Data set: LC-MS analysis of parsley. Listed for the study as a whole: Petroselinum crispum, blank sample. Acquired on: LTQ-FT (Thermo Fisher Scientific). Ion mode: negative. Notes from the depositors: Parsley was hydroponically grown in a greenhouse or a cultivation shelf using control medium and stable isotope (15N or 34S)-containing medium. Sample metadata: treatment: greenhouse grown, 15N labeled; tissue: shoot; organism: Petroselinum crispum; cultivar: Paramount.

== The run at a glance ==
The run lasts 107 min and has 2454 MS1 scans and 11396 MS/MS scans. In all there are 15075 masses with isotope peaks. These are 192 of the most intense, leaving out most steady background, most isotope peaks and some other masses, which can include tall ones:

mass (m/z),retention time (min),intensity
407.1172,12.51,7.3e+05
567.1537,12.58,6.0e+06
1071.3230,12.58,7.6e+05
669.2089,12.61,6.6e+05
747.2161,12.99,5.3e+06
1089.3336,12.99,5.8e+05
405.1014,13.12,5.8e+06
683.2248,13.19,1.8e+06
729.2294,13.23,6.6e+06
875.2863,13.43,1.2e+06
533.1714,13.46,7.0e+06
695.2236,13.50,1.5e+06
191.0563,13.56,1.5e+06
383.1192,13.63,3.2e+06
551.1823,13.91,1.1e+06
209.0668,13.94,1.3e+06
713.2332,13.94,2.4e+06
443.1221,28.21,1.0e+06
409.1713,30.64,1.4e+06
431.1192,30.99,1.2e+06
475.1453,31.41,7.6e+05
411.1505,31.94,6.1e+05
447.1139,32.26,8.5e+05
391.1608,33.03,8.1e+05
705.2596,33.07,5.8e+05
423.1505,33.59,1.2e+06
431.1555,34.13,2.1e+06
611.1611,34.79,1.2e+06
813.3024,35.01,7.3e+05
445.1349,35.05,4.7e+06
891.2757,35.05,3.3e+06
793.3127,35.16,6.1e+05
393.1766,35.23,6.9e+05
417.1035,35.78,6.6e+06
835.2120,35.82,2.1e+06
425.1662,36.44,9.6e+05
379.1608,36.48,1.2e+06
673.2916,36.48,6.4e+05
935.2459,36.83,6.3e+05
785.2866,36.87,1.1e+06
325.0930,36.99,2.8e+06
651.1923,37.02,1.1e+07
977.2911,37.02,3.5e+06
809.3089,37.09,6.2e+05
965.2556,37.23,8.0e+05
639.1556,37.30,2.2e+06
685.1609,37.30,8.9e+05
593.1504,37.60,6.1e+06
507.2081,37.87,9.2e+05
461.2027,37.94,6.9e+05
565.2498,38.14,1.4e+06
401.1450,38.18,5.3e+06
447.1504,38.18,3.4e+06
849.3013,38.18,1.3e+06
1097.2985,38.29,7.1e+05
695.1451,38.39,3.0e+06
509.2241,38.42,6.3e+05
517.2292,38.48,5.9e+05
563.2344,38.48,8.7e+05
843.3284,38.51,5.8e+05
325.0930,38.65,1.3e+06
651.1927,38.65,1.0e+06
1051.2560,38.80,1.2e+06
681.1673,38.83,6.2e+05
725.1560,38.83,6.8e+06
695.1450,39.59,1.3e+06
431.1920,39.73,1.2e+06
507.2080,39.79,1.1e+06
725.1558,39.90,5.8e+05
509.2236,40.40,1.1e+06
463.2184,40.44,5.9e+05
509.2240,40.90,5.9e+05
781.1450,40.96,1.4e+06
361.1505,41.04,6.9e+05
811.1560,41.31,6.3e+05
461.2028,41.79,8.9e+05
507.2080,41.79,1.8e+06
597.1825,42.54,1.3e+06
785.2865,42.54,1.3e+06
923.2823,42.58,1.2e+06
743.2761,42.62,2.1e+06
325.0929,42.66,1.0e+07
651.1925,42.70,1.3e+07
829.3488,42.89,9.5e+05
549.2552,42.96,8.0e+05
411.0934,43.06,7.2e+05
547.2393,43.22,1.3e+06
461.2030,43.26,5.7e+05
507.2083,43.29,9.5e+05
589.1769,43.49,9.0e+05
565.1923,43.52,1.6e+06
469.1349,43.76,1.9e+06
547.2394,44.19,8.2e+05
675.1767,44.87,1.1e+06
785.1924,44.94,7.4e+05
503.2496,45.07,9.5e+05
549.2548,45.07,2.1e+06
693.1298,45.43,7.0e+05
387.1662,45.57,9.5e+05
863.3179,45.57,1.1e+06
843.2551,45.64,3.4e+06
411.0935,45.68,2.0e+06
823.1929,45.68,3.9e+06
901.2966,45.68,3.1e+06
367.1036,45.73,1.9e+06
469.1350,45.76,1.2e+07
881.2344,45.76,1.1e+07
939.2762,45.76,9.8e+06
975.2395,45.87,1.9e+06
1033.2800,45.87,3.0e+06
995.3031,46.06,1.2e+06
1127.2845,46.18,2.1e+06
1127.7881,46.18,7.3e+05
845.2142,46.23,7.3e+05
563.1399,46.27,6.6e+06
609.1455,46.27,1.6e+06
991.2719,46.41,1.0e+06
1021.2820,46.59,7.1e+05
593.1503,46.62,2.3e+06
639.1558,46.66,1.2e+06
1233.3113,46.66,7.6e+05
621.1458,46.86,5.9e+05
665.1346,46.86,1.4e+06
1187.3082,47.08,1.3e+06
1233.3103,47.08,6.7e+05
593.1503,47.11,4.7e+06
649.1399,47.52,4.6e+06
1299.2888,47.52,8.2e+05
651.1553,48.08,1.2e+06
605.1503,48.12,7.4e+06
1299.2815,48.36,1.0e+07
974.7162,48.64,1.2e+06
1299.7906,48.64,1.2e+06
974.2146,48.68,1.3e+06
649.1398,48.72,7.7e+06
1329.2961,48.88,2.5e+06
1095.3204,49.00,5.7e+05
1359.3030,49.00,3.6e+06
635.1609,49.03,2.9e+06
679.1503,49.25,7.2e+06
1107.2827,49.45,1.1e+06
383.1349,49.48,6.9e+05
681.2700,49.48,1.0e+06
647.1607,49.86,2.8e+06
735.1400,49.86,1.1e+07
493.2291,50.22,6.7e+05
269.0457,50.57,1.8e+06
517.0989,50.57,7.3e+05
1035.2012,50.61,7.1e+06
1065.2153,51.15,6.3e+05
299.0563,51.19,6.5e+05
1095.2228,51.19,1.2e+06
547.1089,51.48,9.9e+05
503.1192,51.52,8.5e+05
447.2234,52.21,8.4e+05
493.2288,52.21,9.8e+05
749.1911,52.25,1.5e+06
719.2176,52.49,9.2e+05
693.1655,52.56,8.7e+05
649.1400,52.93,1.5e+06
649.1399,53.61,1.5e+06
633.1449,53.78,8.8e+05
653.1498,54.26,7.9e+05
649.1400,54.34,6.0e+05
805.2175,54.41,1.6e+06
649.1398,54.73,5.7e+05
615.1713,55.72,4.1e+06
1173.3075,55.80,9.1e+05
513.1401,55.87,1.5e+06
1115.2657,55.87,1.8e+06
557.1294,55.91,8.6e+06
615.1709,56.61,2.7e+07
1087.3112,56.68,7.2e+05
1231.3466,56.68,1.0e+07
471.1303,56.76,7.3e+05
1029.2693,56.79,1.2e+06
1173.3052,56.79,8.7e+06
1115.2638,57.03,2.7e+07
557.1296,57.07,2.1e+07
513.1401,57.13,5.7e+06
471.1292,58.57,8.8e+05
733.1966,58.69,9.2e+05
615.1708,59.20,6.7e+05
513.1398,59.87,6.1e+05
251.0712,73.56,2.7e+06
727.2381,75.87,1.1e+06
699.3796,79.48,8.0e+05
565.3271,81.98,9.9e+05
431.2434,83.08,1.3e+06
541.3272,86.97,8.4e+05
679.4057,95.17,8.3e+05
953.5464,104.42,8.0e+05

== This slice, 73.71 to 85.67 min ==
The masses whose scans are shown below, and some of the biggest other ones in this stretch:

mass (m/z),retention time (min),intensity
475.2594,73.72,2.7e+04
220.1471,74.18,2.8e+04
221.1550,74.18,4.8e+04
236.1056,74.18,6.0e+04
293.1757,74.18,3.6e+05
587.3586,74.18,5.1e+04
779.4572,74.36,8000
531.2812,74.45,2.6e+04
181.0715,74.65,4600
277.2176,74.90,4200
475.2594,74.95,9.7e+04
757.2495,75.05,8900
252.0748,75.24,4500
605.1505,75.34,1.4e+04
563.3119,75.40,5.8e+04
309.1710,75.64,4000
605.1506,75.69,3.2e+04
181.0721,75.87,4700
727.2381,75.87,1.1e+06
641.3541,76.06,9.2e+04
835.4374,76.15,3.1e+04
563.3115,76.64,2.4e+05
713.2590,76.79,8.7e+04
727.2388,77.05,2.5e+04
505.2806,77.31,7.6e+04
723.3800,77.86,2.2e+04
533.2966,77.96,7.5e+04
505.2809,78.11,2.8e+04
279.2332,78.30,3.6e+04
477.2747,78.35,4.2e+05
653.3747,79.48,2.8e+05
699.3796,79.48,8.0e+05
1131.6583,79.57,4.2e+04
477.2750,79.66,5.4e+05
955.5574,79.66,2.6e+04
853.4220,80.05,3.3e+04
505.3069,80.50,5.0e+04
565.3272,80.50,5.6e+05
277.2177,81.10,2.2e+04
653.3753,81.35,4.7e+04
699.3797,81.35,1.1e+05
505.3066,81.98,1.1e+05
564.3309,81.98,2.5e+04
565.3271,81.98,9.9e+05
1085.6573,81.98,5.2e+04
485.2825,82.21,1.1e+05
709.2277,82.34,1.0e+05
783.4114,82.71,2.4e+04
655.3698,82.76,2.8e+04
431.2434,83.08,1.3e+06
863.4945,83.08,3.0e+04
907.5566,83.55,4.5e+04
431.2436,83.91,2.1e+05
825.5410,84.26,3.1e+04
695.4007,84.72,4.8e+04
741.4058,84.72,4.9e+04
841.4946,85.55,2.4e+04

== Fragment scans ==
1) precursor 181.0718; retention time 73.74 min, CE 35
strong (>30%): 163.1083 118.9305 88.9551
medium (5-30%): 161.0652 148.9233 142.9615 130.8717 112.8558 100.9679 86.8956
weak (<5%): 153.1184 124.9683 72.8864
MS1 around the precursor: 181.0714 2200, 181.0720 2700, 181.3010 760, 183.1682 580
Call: Tentative composition C6H13O6-. A better scan would help confirm this. Much of the strong signal is not assigned to this ion. The spectrum may be mixed.

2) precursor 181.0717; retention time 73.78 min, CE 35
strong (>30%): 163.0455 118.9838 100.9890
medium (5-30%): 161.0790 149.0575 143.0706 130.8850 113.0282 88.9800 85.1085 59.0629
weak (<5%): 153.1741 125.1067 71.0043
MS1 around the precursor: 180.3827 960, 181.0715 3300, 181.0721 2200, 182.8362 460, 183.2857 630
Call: Tentative composition C6H13O6-. Much of the strong signal is not assigned to this ion.

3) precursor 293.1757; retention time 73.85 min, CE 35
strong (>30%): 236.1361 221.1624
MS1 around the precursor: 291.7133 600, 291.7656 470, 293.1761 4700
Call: Tentative composition C17H25O4-. Much of the strong signal is not assigned to this ion.

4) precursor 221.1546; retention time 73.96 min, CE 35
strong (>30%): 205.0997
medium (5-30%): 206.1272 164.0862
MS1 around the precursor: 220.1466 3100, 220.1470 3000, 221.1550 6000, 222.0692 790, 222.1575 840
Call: Tentative composition C14H21O2-. Much of the strong signal is not assigned to this ion.

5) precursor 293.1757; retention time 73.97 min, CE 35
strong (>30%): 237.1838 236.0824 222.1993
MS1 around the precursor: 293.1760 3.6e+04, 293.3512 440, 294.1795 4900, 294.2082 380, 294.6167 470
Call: Tentative composition C17H25O4-.

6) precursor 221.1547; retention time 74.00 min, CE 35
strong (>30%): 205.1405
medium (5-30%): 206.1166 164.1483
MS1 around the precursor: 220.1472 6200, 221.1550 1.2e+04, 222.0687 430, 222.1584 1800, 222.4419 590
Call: Tentative composition C14H21O2-. A better scan would help confirm this. Much of the strong signal is not assigned to this ion.

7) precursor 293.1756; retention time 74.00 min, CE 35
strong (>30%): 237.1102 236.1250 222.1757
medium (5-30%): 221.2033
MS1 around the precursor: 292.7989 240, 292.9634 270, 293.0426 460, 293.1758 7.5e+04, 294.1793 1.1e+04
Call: Ion formula C17H25O4-; adduct and structure open. Much of the strong signal is not assigned to this ion.

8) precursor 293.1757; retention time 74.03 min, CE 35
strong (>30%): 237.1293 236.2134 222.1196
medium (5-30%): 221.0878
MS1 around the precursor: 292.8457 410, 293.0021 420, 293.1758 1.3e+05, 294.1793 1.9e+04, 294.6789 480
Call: Ion formula C17H25O4-; adduct and structure open.

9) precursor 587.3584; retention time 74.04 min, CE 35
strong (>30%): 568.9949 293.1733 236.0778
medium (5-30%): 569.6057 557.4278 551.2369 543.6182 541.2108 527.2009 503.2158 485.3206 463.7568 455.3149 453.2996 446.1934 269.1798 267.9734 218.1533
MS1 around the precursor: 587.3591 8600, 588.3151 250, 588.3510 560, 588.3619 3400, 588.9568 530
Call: Tentative composition C34H51O8-. Much of the strong signal is not assigned to this ion.

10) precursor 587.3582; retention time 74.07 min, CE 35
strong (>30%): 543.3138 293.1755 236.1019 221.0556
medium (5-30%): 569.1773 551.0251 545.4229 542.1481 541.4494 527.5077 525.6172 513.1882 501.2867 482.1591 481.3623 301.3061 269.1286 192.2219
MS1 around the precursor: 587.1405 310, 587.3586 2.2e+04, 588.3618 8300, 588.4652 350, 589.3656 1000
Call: Tentative composition C34H51O8-. Much of the strong signal is not assigned to this ion.

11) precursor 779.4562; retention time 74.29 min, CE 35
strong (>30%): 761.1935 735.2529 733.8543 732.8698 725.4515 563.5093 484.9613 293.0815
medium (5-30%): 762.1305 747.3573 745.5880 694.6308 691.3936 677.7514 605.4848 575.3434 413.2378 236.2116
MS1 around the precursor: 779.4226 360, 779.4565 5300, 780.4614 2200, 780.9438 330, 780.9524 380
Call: Tentative composition C42H67O13-. A better scan would help confirm this. Much of the strong signal is not assigned to this ion.

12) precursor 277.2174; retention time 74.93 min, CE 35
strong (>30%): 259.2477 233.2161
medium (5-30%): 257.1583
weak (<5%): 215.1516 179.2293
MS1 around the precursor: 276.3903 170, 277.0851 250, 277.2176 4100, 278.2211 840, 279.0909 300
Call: Tentative composition C18H29O2-. May be an in-source fragment. Much of the strong signal is not assigned to this ion.

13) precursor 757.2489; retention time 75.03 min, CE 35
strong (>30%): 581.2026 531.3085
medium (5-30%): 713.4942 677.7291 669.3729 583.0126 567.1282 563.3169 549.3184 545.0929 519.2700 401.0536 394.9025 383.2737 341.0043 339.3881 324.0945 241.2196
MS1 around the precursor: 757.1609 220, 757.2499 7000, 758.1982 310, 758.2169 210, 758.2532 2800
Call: Tentative composition C41H41O14-.
Fragment ions:
  581.2026 C31H33O11-
  567.1282 C32H23O10-
  545.0929 C25H21O14-
  383.2737 C29H35-

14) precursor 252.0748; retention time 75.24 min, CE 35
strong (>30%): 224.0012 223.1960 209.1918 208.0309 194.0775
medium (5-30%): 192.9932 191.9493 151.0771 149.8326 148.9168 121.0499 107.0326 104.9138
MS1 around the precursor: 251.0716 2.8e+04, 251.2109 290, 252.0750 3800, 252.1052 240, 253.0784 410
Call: Tentative composition C16H11O3-. What was isolated is the M+1 isotope of that ion.

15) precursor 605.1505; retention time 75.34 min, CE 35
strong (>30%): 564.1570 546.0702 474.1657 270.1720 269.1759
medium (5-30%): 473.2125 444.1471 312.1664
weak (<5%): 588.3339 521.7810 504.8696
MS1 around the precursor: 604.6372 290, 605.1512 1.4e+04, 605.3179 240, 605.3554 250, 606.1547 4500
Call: Tentative composition C28H29O15-. A better scan would help confirm this. Much of the strong signal is not assigned to this ion.

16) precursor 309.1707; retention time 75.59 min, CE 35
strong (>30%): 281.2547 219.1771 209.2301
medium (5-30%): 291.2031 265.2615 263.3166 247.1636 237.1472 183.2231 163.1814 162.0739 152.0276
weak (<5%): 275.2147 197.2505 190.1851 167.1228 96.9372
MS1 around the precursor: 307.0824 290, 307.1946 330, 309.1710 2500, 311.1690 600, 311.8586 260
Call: Tentative composition C17H25O5-. Much of the strong signal is not assigned to this ion.

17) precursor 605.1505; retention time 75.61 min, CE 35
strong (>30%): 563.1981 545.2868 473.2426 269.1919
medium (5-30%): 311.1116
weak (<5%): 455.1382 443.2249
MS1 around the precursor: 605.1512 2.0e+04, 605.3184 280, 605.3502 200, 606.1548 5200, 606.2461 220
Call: Tentative composition C28H29O15-. A better scan would help confirm this. Much of the strong signal is not assigned to this ion.

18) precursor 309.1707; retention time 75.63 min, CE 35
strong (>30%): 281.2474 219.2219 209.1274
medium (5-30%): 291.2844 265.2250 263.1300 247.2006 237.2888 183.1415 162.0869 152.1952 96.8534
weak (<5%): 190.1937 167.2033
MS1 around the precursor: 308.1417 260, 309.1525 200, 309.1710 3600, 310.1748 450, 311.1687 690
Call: Tentative composition C17H25O5-. A better scan would help confirm this. Much of the strong signal is not assigned to this ion.

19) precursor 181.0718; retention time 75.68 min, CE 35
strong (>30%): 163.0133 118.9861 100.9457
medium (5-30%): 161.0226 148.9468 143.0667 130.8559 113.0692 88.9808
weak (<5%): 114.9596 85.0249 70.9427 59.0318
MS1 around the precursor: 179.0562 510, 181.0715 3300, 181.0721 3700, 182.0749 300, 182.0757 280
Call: Tentative composition C6H13O6-. A better scan would help confirm this. Much of the strong signal is not assigned to this ion.

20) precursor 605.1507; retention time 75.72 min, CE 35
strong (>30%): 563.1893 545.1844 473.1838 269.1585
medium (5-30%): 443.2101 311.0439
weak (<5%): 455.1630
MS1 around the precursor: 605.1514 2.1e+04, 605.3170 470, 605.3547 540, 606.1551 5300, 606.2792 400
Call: Tentative composition C28H29O15-. A better scan would help confirm this.

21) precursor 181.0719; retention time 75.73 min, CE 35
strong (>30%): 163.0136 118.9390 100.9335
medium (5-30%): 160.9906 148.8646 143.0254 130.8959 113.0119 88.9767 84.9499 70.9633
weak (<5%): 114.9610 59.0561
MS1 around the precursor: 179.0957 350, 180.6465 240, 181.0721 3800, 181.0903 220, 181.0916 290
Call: Tentative composition C6H13O6-. A better scan would help confirm this. Much of the strong signal is not assigned to this ion.

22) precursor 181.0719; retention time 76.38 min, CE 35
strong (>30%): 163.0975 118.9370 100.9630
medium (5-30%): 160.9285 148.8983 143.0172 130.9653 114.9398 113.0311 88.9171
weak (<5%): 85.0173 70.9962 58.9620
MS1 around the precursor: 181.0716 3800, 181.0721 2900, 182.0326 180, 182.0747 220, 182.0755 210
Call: Tentative composition C6H13O6-. Much of the strong signal is not assigned to this ion.

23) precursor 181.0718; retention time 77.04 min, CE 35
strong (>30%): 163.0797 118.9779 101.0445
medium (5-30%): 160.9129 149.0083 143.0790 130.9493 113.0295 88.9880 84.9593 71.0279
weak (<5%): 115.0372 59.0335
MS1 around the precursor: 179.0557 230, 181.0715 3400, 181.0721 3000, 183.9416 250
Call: Tentative composition C6H13O6-. Much of the strong signal is not assigned to this ion. The spectrum may be mixed.

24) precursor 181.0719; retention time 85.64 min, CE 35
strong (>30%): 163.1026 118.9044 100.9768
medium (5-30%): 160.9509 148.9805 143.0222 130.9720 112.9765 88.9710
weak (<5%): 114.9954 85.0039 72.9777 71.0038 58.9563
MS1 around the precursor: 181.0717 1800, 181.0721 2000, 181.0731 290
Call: Tentative composition C6H13O6-. A better scan would help confirm this. Much of the strong signal is not assigned to this ion. The spectrum may be mixed.

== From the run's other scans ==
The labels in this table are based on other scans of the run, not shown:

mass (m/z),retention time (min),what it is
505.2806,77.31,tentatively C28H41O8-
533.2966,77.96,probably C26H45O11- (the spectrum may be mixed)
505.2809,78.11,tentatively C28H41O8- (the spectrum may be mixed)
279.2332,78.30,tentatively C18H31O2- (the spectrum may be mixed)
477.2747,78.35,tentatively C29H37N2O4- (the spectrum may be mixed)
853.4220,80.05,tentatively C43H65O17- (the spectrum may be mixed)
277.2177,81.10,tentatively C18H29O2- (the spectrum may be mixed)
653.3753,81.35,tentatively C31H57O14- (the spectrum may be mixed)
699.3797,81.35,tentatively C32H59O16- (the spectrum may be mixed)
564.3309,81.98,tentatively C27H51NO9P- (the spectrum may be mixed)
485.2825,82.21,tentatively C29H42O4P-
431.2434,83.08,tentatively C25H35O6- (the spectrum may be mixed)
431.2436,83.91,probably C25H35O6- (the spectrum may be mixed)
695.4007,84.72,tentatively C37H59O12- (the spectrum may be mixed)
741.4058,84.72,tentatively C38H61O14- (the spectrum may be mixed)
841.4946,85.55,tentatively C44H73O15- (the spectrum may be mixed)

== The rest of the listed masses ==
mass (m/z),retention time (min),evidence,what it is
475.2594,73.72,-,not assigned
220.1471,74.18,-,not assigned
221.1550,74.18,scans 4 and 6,tentatively C14H21O2- (the spectrum may be mixed)
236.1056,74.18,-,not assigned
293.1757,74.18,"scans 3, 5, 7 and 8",tentatively C17H25O4- (the spectrum may be mixed)
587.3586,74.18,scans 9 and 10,tentatively C34H51O8- (the spectrum may be mixed)
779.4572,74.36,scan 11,tentatively C42H67O13- (the spectrum may be mixed)
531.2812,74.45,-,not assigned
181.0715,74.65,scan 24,tentatively C6H13O6- (the spectrum may be mixed)
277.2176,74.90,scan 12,tentatively C18H29O2- (the spectrum may be mixed)
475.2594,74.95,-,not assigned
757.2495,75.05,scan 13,tentatively C41H41O14-
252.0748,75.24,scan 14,perhaps an isotope peak of C16H11O3-
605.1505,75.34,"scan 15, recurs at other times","tentatively C28H29O15- (the spectrum may be mixed) (perhaps background, or a peak's tail)"
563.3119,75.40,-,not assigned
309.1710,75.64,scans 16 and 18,tentatively C17H25O5- (the spectrum may be mixed)
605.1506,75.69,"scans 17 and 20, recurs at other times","tentatively C28H29O15- (the spectrum may be mixed) (perhaps background, or a peak's tail)"
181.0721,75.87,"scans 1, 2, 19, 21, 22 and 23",tentatively C6H13O6- (the spectrum may be mixed)
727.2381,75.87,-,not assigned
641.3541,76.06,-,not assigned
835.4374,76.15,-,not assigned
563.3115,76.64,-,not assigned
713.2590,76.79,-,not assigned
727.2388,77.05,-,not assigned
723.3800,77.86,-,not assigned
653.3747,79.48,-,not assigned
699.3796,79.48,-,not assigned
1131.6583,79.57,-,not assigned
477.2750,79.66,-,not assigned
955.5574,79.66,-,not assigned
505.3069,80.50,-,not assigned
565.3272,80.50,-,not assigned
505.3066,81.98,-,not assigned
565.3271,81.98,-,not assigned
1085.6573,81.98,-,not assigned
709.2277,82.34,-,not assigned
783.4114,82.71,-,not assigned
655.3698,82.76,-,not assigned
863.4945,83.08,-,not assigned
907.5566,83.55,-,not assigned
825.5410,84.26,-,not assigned